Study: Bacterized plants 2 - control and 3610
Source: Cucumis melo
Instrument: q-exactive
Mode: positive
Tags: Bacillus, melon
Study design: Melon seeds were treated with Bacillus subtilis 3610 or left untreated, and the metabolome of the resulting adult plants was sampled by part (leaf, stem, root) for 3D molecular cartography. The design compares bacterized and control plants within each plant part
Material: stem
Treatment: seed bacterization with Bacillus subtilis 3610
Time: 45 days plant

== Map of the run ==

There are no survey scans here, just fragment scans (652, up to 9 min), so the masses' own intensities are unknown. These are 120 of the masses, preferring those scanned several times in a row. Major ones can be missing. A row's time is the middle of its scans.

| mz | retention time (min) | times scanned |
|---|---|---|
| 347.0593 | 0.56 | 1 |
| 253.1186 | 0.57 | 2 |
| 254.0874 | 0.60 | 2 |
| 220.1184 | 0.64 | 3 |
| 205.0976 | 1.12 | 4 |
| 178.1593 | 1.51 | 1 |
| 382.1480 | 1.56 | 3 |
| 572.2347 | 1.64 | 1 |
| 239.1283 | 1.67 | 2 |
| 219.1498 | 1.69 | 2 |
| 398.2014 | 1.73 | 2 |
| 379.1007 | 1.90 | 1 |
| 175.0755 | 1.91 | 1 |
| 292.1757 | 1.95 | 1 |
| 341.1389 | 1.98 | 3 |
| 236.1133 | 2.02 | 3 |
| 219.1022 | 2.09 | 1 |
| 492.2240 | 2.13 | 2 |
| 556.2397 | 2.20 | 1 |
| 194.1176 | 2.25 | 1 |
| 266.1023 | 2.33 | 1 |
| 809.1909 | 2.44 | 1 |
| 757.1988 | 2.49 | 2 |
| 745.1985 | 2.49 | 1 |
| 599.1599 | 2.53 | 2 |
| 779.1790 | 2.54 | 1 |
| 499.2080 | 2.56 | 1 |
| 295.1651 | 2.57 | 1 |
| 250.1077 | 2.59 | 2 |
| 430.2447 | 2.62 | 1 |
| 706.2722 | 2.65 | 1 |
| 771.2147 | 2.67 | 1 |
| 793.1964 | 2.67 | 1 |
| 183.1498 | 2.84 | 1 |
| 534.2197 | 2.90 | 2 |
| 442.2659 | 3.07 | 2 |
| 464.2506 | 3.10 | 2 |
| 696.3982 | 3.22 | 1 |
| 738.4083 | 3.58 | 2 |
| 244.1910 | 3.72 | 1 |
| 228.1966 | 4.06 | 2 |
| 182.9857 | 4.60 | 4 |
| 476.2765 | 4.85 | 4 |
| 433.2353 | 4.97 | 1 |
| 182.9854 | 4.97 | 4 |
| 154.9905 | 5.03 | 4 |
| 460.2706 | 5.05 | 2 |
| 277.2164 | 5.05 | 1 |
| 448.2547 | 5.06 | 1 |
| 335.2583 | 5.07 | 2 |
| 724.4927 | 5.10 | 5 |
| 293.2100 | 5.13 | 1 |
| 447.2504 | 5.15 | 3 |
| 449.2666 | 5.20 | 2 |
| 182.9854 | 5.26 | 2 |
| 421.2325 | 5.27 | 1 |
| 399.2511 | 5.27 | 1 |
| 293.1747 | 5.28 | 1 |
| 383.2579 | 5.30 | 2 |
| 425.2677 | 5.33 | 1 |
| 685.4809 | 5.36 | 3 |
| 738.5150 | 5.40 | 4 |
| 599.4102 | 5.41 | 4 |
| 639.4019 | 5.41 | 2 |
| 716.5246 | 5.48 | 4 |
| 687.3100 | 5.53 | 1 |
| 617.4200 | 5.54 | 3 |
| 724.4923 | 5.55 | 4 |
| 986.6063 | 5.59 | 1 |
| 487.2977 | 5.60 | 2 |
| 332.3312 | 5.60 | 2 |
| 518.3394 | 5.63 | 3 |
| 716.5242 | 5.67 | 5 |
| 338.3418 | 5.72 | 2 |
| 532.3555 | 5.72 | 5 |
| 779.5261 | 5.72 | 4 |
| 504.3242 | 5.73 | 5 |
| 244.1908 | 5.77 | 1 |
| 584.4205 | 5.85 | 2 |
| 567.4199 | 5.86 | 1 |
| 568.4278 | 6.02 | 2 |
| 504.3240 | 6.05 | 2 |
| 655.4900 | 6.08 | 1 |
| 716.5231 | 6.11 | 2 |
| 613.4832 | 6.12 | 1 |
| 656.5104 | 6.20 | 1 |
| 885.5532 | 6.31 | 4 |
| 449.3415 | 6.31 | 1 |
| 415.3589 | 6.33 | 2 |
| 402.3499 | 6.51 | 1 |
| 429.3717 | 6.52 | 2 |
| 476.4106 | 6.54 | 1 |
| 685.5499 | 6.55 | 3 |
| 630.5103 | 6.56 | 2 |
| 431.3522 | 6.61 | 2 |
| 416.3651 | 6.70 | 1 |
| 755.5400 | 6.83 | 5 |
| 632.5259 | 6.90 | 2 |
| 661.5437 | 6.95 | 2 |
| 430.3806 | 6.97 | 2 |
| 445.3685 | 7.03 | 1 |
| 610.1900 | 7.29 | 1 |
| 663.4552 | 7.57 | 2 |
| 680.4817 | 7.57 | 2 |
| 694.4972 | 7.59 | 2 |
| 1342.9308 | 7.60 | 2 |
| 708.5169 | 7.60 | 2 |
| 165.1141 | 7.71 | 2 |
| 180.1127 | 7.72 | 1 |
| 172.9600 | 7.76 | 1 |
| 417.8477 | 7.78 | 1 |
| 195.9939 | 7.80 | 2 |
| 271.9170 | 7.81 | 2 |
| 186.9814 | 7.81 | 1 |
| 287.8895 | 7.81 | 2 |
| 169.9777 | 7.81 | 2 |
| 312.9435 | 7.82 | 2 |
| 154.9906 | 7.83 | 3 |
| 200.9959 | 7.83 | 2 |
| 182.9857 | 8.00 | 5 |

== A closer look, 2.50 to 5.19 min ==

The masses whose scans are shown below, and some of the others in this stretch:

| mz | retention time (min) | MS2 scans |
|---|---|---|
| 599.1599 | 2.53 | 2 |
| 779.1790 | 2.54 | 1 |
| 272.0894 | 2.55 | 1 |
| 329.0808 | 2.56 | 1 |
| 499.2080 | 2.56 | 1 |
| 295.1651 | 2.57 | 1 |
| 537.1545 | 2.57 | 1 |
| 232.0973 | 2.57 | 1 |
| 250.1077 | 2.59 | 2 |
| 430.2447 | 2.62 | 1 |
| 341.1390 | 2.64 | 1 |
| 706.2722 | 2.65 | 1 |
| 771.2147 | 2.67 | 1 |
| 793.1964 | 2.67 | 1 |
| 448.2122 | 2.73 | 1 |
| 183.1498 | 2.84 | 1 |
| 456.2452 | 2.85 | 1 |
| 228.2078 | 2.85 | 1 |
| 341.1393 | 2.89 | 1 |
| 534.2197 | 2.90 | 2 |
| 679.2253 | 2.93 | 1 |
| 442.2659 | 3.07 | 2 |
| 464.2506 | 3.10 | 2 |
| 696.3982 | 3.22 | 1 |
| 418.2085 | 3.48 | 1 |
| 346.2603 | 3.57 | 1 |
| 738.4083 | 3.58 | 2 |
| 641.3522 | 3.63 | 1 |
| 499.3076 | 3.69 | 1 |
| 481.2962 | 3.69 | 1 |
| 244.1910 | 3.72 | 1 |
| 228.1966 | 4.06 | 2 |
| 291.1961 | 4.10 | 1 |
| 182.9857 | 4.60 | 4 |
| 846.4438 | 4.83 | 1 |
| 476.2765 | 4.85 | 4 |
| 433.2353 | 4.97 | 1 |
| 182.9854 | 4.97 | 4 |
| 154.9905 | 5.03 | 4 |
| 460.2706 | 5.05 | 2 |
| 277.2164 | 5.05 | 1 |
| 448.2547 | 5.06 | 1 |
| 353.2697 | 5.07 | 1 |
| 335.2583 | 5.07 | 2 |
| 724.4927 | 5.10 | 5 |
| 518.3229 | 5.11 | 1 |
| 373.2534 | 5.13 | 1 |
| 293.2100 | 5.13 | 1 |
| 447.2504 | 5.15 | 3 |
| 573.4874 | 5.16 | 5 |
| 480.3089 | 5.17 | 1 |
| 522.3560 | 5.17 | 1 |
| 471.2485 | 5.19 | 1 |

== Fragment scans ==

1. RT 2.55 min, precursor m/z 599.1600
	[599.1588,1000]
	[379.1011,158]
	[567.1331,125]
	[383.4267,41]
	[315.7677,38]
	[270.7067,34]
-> C24H32NaO16+; most likely C24H32O16 as [M+Na]+. No structure assigned. This scan alone may not settle the call.
Peaks: 599.1588 C24H32NaO16+ precursor | 567.1331 C23H28NaO15+ (loss of CH4O) | 379.1011 C16H20NaO9+

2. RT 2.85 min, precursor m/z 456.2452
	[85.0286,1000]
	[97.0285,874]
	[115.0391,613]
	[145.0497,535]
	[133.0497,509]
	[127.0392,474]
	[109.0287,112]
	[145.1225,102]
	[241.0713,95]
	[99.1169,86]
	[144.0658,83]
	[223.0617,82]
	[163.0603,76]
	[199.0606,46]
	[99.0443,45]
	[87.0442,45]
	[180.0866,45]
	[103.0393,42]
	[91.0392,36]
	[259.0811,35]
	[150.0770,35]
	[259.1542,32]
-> C19H38NO11+; most likely C19H34O11 as [M+NH4]+. No structure assigned.
Peaks: 241.0713 C11H13O6+ | 199.0606 C9H11O5+ | 180.0866 C6H14NO5+ | 163.0603 C6H11O5+ | 145.1225 C8H17O2+ | 145.0497 C6H9O4+ | 133.0497 C5H9O4+ | 127.0392 C6H7O3+ | 115.0391 C5H7O3+ | 109.0287 C6H5O2+ | 103.0393 C4H7O3+ | 99.1169 C7H15+ | 99.0443 C5H7O2+ | 97.0285 C5H5O2+ | 87.0442 C4H7O2+ | 85.0286 C4H5O2+

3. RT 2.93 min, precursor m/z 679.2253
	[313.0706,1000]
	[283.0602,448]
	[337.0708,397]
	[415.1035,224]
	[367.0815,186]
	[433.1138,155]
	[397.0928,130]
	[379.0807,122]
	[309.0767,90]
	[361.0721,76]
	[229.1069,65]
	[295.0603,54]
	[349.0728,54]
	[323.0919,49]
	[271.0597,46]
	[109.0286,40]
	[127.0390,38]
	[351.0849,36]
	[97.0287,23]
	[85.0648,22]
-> C32H39O16+; most likely C32H38O16 as [M+H]+. No structure assigned.
Peaks: 433.1138 C21H21O10+ | 415.1035 C21H19O9+ | 397.0928 C21H17O8+ | 379.0807 C21H15O7+ | 367.0815 C20H15O7+ | 361.0721 C21H13O6+ | 337.0708 C19H13O6+ | 323.0919 C19H15O5+ | 313.0706 C17H13O6+ | 309.0767 C18H13O5+ | 295.0603 C17H11O5+ | 283.0602 C16H11O5+ | 271.0597 C15H11O5+ | 229.1069 C11H17O5+

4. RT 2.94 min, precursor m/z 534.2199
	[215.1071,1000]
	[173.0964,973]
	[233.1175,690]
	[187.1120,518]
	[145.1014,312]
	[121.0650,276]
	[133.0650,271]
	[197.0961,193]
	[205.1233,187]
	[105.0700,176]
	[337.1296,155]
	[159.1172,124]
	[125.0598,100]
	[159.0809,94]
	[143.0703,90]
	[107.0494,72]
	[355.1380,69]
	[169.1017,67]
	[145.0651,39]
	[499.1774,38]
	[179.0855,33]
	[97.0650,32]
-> C23H36NO13+; most likely C23H32O13 as [M+NH4]+. No structure assigned.
Peaks: 355.1380 C17H23O8+ (loss of C6H13NO5) | 337.1296 C17H21O7+ (loss of C6H15NO6) | 233.1175 C14H17O3+ | 215.1071 C14H15O2+ | 205.1233 C13H17O2+ | 197.0961 C14H13O+ | 187.1120 C13H15O+ | 173.0964 C12H13O+ | 169.1017 C13H13+ | 159.1172 C12H15+ | 159.0809 C11H11O+ | 145.1014 C11H13+ | 143.0703 C7H11O3+ | 133.0650 C9H9O+ | 125.0598 C7H9O2+ | 121.0650 C8H9O+ | 107.0494 C7H7O+ | 105.0700 C8H9+

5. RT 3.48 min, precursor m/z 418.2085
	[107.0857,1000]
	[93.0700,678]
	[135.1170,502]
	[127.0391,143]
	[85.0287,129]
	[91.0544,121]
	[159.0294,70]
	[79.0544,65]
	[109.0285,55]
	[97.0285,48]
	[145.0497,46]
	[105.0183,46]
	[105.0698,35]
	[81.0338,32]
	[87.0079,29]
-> C19H32NO9+; most likely C19H28O9 as [M+NH4]+. No structure assigned.
Peaks: 159.0294 C6H7O5+ | 145.0497 C6H9O4+ | 135.1170 C10H15+ | 127.0391 C6H7O3+ | 109.0285 C6H5O2+ | 107.0857 C8H11+ | 105.0183 C3H5O4+ | 97.0285 C5H5O2+ | 93.0700 C7H9+ | 91.0544 C7H7+ | 85.0287 C4H5O2+ | 79.0544 C6H7+

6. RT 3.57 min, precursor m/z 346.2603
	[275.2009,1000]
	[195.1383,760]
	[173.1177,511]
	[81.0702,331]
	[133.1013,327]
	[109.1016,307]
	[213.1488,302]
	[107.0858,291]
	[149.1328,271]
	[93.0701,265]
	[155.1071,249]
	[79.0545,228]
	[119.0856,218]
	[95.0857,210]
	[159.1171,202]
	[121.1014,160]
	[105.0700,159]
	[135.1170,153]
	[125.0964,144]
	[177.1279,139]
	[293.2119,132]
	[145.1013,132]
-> C18H36NO5+; most likely C18H32O5 as [M+NH4]+. No structure assigned. Likely class: Fatty Acyls.
Peaks: 293.2119 C18H29O3+ (loss of 2 H2O + NH3) | 275.2009 C18H27O2+ | 213.1488 C12H21O3+ (loss of C6H15NO2) | 177.1279 C12H17O+ | 173.1177 C9H17O3+ (loss of C9H19NO2) | 159.1171 C12H15+ | 155.1071 C9H15O2+ (loss of C9H21NO3) | 149.1328 C11H17+ | 145.1013 C11H13+ | 135.1170 C10H15+ | 133.1013 C10H13+ | 125.0964 C8H13O+ | 121.1014 C9H13+ | 119.0856 C9H11+ | 109.1016 C8H13+ | 107.0858 C8H11+ | 105.0700 C8H9+ | 95.0857 C7H11+ | 93.0701 C7H9+ | 81.0702 C6H9+ | 79.0545 C6H7+

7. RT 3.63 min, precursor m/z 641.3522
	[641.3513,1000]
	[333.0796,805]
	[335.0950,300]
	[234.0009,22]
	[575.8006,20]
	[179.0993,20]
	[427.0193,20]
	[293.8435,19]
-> C31H54NaO12+; most likely C31H54O12 as [M+Na]+. No structure assigned.
Peaks: 641.3513 C31H54NaO12+ precursor | 335.0950 C11H20NaO10+ | 333.0796 C11H18NaO10+

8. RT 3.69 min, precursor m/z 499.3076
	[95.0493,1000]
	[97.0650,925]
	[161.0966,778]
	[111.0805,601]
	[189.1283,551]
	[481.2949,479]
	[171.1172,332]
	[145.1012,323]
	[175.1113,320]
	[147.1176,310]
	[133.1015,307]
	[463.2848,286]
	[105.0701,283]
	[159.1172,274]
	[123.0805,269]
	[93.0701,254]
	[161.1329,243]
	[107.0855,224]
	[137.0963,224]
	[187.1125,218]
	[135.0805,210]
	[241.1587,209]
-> Composition C30H43O6+; not identified further.
Peaks: 481.2949 C30H41O5+ (loss of H2O) | 463.2848 C30H39O4+ (loss of 2 H2O) | 241.1587 C17H21O+ | 189.1283 C13H17O+ | 187.1125 C13H15O+ | 175.1113 C12H15O+ | 171.1172 C13H15+ | 161.1329 C12H17+ | 161.0966 C11H13O+ | 159.1172 C12H15+ | 147.1176 C11H15+ | 145.1012 C11H13+ | 137.0963 C9H13O+ | 135.0805 C9H11O+ | 133.1015 C10H13+ | 123.0805 C8H11O+ | 111.0805 C7H11O+ | 107.0855 C8H11+ | 105.0701 C8H9+ | 97.0650 C6H9O+ | 95.0493 C6H7O+ | 93.0701 C7H9+

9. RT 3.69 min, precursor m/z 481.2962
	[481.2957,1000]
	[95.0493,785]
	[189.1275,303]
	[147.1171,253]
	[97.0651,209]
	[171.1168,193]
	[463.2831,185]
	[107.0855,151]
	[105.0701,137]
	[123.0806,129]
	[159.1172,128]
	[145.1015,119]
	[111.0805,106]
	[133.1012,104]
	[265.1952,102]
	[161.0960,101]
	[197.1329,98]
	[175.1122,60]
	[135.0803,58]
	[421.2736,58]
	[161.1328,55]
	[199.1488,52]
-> Composition C30H41O5+; not identified further.
Peaks: 481.2957 C30H41O5+ precursor | 463.2831 C30H39O4+ (loss of H2O) | 421.2736 C28H37O3+ (loss of C2H4O2) | 265.1952 C20H25+ | 199.1488 C15H19+ | 197.1329 C15H17+ | 189.1275 C13H17O+ | 175.1122 C12H15O+ | 171.1168 C13H15+ | 161.1328 C12H17+ | 161.0960 C11H13O+ | 159.1172 C12H15+ | 147.1171 C11H15+ | 145.1015 C11H13+ | 135.0803 C9H11O+ | 133.1012 C10H13+ | 123.0806 C8H11O+ | 111.0805 C7H11O+ | 107.0855 C8H11+ | 105.0701 C8H9+ | 97.0651 C6H9O+ | 95.0493 C6H7O+

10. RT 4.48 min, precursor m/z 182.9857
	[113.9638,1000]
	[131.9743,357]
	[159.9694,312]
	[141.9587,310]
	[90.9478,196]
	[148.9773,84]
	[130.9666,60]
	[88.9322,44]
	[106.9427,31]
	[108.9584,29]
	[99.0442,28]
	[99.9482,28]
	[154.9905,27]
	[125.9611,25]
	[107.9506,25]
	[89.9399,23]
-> Reads as inorganic or metal-containing ion.

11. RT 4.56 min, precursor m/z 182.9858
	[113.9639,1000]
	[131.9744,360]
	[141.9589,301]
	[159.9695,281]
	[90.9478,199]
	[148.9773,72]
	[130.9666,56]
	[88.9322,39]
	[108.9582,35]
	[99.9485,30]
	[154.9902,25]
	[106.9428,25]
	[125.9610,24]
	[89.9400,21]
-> Reads as inorganic or metal-containing ion.

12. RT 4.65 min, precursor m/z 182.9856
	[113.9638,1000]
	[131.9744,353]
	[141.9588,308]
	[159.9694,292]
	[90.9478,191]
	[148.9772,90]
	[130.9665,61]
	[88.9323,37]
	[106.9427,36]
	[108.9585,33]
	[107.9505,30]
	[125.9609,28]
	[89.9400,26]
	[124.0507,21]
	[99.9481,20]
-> Reads as inorganic or metal-containing ion.

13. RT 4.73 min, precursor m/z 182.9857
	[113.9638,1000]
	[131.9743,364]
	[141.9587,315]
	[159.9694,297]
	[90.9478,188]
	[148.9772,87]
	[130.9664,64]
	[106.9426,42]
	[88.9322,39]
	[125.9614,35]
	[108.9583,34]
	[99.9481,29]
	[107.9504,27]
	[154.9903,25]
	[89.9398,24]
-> Reads as inorganic or metal-containing ion.

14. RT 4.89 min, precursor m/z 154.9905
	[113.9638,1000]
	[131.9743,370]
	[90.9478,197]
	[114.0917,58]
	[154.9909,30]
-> Reads as inorganic or metal-containing ion.

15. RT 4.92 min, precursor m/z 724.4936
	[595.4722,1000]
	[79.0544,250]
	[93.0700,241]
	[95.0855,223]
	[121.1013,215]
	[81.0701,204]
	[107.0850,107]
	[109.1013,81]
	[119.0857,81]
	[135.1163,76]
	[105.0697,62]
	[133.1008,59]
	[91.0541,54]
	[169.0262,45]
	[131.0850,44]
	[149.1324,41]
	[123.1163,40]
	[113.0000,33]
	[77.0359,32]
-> Tentative composition C40H71NO8P+.
Peaks: 169.0262 C4H10O5P+ | 149.1324 C11H17+ | 135.1163 C10H15+ | 133.1008 C10H13+ | 131.0850 C10H11+ | 123.1163 C9H15+ | 121.1013 C9H13+ | 119.0857 C9H11+ | 109.1013 C8H13+ | 107.0850 C8H11+ | 105.0697 C8H9+ | 95.0855 C7H11+ | 93.0700 C7H9+ | 91.0541 C7H7+ | 81.0701 C6H9+ | 79.0544 C6H7+

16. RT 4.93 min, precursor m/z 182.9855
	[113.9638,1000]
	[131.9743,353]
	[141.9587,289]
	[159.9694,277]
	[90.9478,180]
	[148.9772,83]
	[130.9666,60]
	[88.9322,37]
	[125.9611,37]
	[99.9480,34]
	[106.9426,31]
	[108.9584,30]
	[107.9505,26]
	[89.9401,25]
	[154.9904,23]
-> Reads as inorganic or metal-containing ion.

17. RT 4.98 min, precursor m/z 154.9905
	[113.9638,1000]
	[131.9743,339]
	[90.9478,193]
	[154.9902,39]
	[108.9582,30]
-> Reads as inorganic or metal-containing ion.

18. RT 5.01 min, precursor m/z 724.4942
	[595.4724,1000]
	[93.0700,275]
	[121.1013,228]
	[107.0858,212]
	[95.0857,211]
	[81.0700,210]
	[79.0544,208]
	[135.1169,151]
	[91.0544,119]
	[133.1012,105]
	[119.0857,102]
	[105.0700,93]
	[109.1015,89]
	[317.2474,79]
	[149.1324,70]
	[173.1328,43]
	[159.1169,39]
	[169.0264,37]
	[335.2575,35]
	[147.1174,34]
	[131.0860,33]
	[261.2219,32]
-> Tentative composition C40H71NO8P+.
Peaks: 317.2474 C21H33O2+ | 173.1328 C13H17+ | 149.1324 C11H17+ | 135.1169 C10H15+ | 133.1012 C10H13+ | 121.1013 C9H13+ | 119.0857 C9H11+ | 109.1015 C8H13+ | 107.0858 C8H11+ | 105.0700 C8H9+ | 95.0857 C7H11+ | 93.0700 C7H9+ | 91.0544 C7H7+ | 81.0700 C6H9+ | 79.0544 C6H7+

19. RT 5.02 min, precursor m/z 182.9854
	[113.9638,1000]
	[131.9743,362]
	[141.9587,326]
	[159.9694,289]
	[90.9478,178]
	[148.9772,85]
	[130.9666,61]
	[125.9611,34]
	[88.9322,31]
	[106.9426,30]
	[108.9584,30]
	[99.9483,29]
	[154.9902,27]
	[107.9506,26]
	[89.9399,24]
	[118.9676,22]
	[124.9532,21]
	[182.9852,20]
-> Reads as inorganic or metal-containing ion.

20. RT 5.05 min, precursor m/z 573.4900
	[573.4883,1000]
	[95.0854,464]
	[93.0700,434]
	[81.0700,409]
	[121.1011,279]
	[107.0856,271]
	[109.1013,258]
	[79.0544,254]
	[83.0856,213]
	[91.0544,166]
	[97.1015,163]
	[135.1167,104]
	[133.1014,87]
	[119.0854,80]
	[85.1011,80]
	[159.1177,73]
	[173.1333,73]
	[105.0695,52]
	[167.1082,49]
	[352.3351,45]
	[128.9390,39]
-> Tentative formulas, best first: C37H65O4+ 0.70. Under C37H65O4+: assigned ions: 173.1333 C13H17+, 159.1177 C12H15+, 135.1167 C10H15+, 133.1014 C10H13+, 121.1011 C9H13+, 119.0854 C9H11+, 109.1013 C8H13+, 107.0856 C8H11+, 105.0695 C8H9+, 97.1015 C7H13+, 95.0854 C7H11+, 93.0700 C7H9+, 91.0544 C7H7+, 85.1011 C6H13+, 83.0856 C6H11+, 81.0700 C6H9+, 79.0544 C6H7+.

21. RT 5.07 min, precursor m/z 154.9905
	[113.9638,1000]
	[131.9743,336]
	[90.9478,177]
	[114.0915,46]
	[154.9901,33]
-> Reads as inorganic or metal-containing ion.

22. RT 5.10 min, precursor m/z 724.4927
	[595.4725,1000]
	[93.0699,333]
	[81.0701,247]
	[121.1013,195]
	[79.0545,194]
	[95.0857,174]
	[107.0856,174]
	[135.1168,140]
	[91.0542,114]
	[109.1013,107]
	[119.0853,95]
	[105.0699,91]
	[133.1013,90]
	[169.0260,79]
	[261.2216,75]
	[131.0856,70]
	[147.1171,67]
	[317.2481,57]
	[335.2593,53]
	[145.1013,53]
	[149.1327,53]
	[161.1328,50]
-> Tentative composition C40H71NO8P+.
Peaks: 335.2593 C21H35O3+ | 317.2481 C21H33O2+ | 261.2216 C18H29O+ | 169.0260 C4H10O5P+ | 161.1328 C12H17+ | 149.1327 C11H17+ | 147.1171 C11H15+ | 145.1013 C11H13+ | 135.1168 C10H15+ | 133.1013 C10H13+ | 131.0856 C10H11+ | 121.1013 C9H13+ | 119.0853 C9H11+ | 109.1013 C8H13+ | 107.0856 C8H11+ | 105.0699 C8H9+ | 95.0857 C7H11+ | 93.0699 C7H9+ | 91.0542 C7H7+ | 81.0701 C6H9+ | 79.0545 C6H7+

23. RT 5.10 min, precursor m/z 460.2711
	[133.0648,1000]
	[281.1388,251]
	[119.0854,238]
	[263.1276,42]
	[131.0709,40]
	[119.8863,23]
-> Tentative composition C26H38NO6+.
Peaks: 281.1388 C15H21O5+ (loss of C11H17NO) | 263.1276 C15H19O4+ (loss of C11H19NO2) | 133.0648 C9H9O+ | 119.0854 C9H11+

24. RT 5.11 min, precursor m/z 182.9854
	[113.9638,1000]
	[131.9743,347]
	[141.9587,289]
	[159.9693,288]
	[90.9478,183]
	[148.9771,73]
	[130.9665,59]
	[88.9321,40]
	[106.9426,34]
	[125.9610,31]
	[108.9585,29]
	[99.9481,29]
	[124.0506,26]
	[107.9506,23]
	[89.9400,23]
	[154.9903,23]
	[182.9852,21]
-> Reads as inorganic or metal-containing ion.

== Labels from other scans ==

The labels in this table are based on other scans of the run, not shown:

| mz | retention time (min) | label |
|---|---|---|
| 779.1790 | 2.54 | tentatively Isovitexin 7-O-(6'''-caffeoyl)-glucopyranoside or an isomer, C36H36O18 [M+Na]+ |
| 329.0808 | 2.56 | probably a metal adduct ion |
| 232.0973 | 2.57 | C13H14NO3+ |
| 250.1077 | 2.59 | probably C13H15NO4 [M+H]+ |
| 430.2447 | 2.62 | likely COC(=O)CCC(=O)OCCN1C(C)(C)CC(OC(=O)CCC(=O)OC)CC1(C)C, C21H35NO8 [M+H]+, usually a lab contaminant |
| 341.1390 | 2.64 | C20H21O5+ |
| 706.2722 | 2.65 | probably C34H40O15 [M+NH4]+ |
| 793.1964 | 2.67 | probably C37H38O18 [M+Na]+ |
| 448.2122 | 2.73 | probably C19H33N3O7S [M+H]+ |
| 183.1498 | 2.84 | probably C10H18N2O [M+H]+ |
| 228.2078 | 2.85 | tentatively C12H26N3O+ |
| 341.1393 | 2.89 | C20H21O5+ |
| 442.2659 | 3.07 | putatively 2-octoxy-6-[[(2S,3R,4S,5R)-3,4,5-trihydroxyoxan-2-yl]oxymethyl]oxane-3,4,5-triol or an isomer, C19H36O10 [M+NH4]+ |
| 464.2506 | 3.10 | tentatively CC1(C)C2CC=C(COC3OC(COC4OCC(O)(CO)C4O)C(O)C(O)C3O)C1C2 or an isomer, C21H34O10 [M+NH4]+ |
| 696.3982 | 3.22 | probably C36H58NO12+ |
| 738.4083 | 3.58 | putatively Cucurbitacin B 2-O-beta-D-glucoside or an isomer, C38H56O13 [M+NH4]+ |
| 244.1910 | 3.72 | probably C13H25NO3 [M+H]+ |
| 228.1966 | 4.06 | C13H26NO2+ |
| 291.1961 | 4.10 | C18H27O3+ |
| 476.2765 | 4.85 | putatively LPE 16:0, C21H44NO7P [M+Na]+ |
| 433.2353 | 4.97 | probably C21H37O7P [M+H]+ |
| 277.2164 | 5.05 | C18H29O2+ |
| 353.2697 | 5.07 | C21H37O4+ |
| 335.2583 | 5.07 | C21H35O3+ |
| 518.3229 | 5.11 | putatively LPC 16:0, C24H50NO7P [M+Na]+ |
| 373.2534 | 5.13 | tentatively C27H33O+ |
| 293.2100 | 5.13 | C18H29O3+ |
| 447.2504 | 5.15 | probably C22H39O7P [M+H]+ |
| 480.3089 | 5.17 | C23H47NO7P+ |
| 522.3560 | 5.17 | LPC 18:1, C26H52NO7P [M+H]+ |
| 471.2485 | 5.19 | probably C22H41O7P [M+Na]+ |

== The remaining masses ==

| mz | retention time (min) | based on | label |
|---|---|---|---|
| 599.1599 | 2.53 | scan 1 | probably C24H32O16 [M+Na]+ |
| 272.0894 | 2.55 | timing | probably [M+Na]+ of the molecule that gives 250.1077 (C13H15NO4) |
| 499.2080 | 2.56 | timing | probably [2M+H]+ of the molecule that gives 250.1077 (C13H15NO4) |
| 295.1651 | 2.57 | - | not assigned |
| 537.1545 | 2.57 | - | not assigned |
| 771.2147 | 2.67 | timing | probably [M+H]+ of the molecule that gives 793.1964 (C37H38O18) |
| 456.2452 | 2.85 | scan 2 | probably C19H34O11 [M+NH4]+ |
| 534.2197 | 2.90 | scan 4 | probably C23H32O13 [M+NH4]+ |
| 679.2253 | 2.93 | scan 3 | probably C32H38O16 [M+H]+ |
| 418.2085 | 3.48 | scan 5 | probably C19H28O9 [M+NH4]+ |
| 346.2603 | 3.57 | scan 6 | probably C18H32O5 [M+NH4]+ |
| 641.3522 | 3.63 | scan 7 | probably C31H54O12 [M+Na]+ |
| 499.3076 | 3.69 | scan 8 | C30H43O6+ |
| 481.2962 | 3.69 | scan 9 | C30H41O5+ |
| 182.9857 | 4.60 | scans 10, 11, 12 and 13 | probably an inorganic or metal-containing ion |
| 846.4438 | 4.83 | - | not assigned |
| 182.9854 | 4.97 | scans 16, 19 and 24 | probably an inorganic or metal-containing ion |
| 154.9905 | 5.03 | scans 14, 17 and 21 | probably an inorganic or metal-containing ion |
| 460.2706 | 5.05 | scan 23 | tentatively C26H38NO6+ |
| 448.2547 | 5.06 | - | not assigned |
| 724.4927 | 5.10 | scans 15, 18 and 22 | tentatively C40H71NO8P+ |
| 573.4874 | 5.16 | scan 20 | not assigned |

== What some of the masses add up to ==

- At 2.59 min, 3 masses probably come from one molecule, C13H15NO4: 250.1077 [M+H]+, 272.0894 [M+Na]+ and 499.2080 [2M+H]+.
- At 2.67 min, 2 masses probably come from one molecule, C37H38O18: 793.1964 [M+Na]+ and 771.2147 [M+H]+.